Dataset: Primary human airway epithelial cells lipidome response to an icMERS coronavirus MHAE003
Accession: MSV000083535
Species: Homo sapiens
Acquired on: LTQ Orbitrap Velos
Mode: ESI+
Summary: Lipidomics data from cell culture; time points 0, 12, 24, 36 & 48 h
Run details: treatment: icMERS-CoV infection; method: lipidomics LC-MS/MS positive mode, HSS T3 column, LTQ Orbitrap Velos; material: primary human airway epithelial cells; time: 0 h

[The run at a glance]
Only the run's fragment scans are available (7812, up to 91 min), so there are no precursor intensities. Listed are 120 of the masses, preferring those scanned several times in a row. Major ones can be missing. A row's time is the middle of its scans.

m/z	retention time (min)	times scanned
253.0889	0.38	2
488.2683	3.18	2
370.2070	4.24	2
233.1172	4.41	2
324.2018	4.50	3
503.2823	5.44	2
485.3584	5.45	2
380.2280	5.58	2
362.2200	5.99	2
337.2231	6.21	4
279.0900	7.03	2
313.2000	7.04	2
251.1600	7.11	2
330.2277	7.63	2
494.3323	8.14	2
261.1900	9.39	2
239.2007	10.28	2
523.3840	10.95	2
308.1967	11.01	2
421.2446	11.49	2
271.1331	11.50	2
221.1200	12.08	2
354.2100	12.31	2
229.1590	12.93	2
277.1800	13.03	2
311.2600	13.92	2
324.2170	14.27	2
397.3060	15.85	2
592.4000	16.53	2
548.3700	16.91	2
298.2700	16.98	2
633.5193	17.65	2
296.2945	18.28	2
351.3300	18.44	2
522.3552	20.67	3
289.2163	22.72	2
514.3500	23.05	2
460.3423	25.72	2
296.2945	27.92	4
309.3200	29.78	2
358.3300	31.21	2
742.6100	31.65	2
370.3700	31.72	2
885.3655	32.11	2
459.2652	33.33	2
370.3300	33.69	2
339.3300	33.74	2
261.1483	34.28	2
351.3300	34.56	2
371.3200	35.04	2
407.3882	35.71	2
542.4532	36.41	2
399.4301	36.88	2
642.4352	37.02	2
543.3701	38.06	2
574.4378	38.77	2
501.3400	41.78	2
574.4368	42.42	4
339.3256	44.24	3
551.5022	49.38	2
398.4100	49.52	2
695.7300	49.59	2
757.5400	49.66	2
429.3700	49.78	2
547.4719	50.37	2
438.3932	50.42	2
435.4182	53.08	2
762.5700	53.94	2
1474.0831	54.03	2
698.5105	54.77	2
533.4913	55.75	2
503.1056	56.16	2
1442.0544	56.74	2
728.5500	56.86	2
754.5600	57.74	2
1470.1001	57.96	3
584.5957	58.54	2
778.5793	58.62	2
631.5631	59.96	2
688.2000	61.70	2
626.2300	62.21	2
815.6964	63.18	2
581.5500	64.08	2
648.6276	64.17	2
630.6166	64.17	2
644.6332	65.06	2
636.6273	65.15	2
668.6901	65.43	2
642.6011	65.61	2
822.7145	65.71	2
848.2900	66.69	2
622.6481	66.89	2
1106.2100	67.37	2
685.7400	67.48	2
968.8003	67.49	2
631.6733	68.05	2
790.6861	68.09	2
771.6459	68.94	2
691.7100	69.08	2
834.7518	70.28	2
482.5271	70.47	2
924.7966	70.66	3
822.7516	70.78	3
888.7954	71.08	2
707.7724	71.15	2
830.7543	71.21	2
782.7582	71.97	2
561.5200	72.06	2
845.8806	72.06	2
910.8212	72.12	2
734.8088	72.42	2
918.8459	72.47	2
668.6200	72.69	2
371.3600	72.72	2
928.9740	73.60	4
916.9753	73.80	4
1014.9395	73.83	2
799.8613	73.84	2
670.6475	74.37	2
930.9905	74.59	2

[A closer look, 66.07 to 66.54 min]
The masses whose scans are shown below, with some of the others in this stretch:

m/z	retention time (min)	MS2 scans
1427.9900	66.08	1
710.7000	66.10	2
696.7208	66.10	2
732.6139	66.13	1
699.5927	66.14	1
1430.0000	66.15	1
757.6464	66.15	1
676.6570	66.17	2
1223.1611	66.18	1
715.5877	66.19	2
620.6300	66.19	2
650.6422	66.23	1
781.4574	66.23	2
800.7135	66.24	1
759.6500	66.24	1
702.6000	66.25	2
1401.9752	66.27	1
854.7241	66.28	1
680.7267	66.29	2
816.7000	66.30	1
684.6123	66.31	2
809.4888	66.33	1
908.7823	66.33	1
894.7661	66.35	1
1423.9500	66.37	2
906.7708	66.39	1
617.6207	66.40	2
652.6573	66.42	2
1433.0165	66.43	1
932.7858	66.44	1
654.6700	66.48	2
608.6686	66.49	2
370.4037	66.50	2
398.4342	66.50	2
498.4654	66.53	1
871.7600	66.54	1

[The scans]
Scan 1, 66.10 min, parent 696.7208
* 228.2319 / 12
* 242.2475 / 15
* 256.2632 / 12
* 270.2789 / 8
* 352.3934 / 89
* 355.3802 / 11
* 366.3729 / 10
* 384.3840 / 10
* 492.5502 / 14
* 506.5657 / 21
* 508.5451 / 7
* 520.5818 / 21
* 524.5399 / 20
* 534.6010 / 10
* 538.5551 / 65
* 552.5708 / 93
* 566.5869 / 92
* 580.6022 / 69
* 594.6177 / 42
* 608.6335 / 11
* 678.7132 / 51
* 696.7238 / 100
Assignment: Reads as inorganic or metal-containing ion. Estimated probability 0.80.

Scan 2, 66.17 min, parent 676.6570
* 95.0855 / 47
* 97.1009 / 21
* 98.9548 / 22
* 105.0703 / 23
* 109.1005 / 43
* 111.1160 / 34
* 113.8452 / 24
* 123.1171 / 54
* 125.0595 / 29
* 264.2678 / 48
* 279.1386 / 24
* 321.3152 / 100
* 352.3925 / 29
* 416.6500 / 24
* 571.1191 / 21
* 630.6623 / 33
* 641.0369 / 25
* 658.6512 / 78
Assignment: Likely the lipid Cer 44:2;O2 (C44H85NO3, [M+H]+). Estimated probability 0.77.
Annotated peaks: 658.6512: C44H84NO2+ loss of H2O; 352.3925: C24H50N+; 321.3152: C22H41O+; 264.2678: C18H34N+; 125.0595: C7H9O2+; 123.1171: C9H15+; 111.1160: C8H15+; 109.1005: C8H13+; 105.0703: C8H9+; 97.1009: C7H13+; 95.0855: C7H11+

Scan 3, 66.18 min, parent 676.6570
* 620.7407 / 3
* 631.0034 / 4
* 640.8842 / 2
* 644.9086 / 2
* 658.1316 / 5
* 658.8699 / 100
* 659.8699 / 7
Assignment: Tentative composition C44H86NO3+. A better scan would help confirm this.

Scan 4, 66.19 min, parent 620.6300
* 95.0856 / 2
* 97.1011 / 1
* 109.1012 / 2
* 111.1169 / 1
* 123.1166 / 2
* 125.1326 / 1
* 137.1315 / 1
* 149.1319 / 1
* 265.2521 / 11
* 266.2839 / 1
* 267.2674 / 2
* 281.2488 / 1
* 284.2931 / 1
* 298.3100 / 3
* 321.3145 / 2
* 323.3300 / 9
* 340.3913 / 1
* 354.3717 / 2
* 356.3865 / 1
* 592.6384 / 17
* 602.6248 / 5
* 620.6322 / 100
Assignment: Reads as inorganic or metal-containing ion. A better scan would help confirm this. Estimated probability 0.78.

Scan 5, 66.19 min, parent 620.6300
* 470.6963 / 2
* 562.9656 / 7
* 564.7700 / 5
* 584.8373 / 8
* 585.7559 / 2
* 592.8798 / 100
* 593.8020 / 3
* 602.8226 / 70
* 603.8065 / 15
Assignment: Reads as inorganic or metal-containing ion. A better scan would help confirm this. Estimated probability 0.78.

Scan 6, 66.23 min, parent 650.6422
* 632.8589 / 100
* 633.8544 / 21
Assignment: Tentative composition C42H84NO3+. A better scan would help confirm this.

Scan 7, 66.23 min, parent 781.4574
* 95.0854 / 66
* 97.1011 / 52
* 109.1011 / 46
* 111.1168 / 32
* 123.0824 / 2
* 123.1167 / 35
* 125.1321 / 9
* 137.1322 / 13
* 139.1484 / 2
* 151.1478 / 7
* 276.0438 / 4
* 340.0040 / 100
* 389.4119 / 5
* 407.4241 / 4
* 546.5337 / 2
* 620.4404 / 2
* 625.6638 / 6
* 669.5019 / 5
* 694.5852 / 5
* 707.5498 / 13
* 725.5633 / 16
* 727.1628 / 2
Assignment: Low-mass fragments fit 151.1478 C11H19+, 137.1322 C10H17+, 125.1321 C9H17+, 123.1167 C9H15+, 111.1168 C8H15+, 109.1011 C8H13+, 97.1011 C7H13+, 95.0854 C7H11+. Formula: undetermined. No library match.

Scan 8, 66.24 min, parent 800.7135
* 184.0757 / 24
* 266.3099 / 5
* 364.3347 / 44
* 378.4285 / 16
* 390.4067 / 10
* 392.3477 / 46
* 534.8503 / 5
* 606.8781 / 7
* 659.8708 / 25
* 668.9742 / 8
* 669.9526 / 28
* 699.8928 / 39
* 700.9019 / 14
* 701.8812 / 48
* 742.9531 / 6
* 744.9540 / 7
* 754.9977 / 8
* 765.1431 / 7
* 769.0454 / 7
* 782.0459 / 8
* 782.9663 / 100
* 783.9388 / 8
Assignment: Tentative composition C51H94NO5+. A better scan would help confirm this. Much of the strong signal is not assigned to this ion.

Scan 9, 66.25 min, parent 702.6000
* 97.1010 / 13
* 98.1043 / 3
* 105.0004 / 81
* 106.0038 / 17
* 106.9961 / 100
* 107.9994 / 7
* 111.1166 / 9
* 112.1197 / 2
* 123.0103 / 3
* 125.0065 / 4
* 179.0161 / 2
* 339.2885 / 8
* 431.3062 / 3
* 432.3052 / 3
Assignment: Low-mass fragments fit 111.1166 C8H15+, 97.1010 C7H13+. Formula: undetermined. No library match.

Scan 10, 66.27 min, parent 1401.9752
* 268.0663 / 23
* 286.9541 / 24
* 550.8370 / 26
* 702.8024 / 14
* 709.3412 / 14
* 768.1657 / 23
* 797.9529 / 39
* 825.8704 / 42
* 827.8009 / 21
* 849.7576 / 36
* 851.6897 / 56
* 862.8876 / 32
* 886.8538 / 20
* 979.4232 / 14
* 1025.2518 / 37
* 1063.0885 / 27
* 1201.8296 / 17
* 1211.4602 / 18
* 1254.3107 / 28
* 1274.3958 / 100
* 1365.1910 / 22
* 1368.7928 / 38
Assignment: Tentative composition C77H143O17P2+. Another ion of the same compound would help confirm this. Much of the strong signal is not assigned to this ion.

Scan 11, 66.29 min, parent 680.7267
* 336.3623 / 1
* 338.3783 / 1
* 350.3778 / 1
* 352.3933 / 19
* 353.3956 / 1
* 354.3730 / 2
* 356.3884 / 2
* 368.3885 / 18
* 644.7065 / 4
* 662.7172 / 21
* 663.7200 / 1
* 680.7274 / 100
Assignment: Reads as inorganic or metal-containing ion. A better scan would help confirm this. Estimated probability 0.78.

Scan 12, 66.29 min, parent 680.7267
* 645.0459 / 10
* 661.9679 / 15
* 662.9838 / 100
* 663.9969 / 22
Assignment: Reads as inorganic or metal-containing ion. A better scan would help confirm this. Estimated probability 0.74.

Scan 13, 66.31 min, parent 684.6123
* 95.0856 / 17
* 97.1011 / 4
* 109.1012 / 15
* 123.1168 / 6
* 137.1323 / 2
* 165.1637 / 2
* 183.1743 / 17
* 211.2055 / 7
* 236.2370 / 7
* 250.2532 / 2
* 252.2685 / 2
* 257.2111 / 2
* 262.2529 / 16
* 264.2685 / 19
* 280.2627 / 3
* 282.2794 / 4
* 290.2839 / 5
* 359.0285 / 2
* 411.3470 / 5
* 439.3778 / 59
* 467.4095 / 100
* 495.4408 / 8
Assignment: Level 3: TG 38:0 | C41H78O6 | [M+NH4]+. Sum composition; the individual chains are not resolved.
Annotated peaks: 495.4408: C31H59O4+; 467.4095: C29H55O4+; 439.3778: C27H51O4+; 411.3470: C25H47O4+; 290.2839: C20H36N+; 282.2794: C18H36NO+; 264.2685: C18H34N+; 262.2529: C18H32N+; 236.2370: C16H30N+; 211.2055: C14H27O+; 183.1743: C12H23O+; 123.1168: C9H15+; 109.1012: C8H13+; 97.1011: C7H13+; 95.0856: C7H11+

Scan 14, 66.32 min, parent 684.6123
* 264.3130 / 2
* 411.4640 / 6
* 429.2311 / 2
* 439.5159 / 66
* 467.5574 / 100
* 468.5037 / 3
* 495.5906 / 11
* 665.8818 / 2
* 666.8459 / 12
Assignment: Composition C41H82NO6+; not identified further. A better scan would help confirm this.

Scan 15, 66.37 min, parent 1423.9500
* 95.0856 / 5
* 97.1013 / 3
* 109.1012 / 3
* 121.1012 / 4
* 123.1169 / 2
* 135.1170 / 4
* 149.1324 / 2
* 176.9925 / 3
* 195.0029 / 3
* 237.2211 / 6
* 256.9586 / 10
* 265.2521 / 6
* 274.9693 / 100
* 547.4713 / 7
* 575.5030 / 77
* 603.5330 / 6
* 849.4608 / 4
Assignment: A weak lead: CL 68:4, C77H142O17P2, [M+Na]+. Estimated probability 0.53.
Annotated peaks: 274.9693: C3H10NaO9P2+; 265.2521: C18H33O+; 256.9586: C3H8NaO8P2+; 237.2211: C16H29O+; 95.0856: C7H11+

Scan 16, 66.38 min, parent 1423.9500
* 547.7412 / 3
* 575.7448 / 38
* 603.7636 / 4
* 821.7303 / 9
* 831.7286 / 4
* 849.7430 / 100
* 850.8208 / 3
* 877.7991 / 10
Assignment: Tentative composition C77H142NaO17P2+. A better scan would help confirm this. Much of the strong signal is not assigned to this ion.

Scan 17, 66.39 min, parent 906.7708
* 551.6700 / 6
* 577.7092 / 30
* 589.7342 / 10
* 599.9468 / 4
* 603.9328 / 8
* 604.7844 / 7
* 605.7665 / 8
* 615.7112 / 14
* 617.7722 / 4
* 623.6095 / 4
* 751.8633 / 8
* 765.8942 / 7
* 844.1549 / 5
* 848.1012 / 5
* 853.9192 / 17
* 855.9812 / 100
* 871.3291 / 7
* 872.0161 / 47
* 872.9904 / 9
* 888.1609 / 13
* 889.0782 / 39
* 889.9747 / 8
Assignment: Reads as siloxane background ion. A better scan would help confirm this. Estimated probability 0.91.

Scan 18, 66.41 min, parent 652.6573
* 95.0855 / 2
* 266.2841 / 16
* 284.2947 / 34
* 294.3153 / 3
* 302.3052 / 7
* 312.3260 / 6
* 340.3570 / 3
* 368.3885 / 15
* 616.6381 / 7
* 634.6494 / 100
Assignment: C42H86NO3+; most likely C42H85NO3 as [M+H]+. No structure assigned. Estimated probability 0.98. Likely class: Sphingolipids.
Annotated peaks: 634.6494: C42H84NO2+ loss of H2O; 616.6381: C42H82NO+ loss of 2 H2O; 368.3885: C24H50NO+; 312.3260: C20H42NO+; 302.3052: C18H40NO2+; 284.2947: C18H38NO+; 266.2841: C18H36N+

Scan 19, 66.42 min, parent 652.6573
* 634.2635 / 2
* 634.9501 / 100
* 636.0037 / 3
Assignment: Composition C42H86NO3+; not identified further. A better scan would help confirm this. Much of the strong signal is not assigned to this ion.

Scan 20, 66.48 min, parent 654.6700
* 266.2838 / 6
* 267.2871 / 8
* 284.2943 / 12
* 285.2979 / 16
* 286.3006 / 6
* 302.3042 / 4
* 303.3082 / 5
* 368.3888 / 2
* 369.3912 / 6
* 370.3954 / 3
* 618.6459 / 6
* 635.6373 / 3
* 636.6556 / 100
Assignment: Reads as inorganic or metal-containing ion. A better scan would help confirm this. Estimated probability 0.78.

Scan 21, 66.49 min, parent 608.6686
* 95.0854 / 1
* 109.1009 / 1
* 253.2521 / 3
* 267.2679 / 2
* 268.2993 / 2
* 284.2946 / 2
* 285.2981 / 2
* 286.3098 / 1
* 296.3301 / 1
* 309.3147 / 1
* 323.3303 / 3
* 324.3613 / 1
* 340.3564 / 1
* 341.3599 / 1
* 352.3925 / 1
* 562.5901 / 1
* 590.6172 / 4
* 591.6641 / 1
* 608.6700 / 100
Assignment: Tentative composition C41H86NO+. Estimated probability 0.83.
Annotated peaks: 608.6700: precursor; 352.3925: C24H50N+; 340.3564: C22H46NO+; 324.3613: C22H46N+; 323.3303: C22H43O+; 309.3147: C21H41O+; 296.3301: C20H42N+; 286.3098: C18H40NO+; 284.2946: C18H38NO+; 268.2993: C18H38N+; 267.2679: C18H35O+; 253.2521: C17H33O+; 109.1009: C8H13+; 95.0854: C7H11+

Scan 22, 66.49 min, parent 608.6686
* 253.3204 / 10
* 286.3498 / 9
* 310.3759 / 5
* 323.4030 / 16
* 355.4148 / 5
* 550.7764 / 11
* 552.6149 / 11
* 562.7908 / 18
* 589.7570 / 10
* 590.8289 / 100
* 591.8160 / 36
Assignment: Tentative composition C41H86NO+. A better scan would help confirm this.

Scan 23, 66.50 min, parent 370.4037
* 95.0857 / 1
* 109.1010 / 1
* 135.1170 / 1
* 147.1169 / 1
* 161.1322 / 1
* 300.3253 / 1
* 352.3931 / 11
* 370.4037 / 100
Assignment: Composition C24H52NO+; not identified further. Estimated probability 0.98.
Annotated peaks: 370.4037: precursor; 352.3931: C24H50N+ loss of H2O; 300.3253: C19H42NO+ loss of C5H10; 109.1010: C8H13+; 95.0857: C7H11+

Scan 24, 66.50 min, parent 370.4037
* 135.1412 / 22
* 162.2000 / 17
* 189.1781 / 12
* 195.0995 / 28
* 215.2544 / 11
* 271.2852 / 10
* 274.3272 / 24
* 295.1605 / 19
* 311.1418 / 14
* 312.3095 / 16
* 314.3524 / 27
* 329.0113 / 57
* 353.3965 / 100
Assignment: Composition C24H52NO+; not identified further. A better scan would help confirm this. Much of the strong signal is not assigned to this ion.

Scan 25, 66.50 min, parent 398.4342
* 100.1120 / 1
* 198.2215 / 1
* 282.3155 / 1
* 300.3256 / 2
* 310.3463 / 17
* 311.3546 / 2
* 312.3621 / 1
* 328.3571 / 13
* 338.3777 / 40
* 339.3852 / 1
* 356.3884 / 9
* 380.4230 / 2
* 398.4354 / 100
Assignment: C26H56NO+; most likely C26H55NO as [M+H]+. No structure assigned. Estimated probability 0.75.
Candidates for C26H55NO [M+H]+, with the chance of each: N,N-dibutyloctadecan-1-amine oxide, CCCCCCCCCCCCCCCCCC[N+]([O-])(CCCC)CCCC: 0.07; N,N-di(propan-2-yl)icosan-1-amine oxide, CCCCCCCCCCCCCCCCCCCC[N+]([O-])(C(C)C)C(C)C: 0.04; other: 0.89
Annotated peaks: 398.4354: precursor; 380.4230: C26H54N+ loss of H2O; 356.3884: C23H50NO+ loss of C3H6; 338.3777: C23H48N+ loss of C3H8O; 328.3571: C21H46NO+ loss of C5H10; 310.3463: C21H44N+ loss of C5H12O; 300.3256: C19H42NO+ loss of C7H14

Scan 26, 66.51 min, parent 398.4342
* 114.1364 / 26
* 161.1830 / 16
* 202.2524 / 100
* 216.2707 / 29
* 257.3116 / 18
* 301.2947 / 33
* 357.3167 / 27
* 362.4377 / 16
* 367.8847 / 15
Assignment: Composition C26H56NO+; not identified further. A better scan would help confirm this. Much of the strong signal is not assigned to this ion.

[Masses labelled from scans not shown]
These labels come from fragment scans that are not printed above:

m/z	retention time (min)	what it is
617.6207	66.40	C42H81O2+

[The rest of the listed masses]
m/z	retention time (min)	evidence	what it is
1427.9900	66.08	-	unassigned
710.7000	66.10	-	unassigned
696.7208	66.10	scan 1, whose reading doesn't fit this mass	unassigned
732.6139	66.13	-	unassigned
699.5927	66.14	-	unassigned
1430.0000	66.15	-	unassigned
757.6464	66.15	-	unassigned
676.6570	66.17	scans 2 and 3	likely Cer 44:2;O2, C44H85NO3 [M+H]+
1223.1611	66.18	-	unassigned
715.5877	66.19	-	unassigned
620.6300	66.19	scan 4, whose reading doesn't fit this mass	unassigned
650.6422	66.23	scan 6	tentatively C42H84NO3+
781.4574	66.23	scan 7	unassigned
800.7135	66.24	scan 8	tentatively C51H94NO5+ (the spectrum may be mixed)
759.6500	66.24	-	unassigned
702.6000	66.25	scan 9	unassigned
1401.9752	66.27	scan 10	tentatively C77H143O17P2+ (the spectrum may be mixed)
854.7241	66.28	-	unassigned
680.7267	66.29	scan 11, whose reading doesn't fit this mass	unassigned
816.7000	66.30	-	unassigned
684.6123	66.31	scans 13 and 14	TG 38:0, C41H78O6 [M+NH4]+
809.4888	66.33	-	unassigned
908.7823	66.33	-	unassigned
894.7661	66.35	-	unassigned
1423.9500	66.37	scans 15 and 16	tentatively CL 68:4, C77H142O17P2 [M+Na]+
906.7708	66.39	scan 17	probably a siloxane background ion
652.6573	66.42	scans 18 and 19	probably C42H85NO3 [M+H]+
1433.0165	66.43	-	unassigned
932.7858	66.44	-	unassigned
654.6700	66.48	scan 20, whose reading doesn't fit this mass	unassigned
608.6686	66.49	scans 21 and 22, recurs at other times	tentatively C41H86NO+ (perhaps background, or a peak's tail)
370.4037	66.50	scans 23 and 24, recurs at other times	C24H52NO+ (perhaps background, or a peak's tail)
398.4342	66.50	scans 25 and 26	probably C26H55NO [M+H]+
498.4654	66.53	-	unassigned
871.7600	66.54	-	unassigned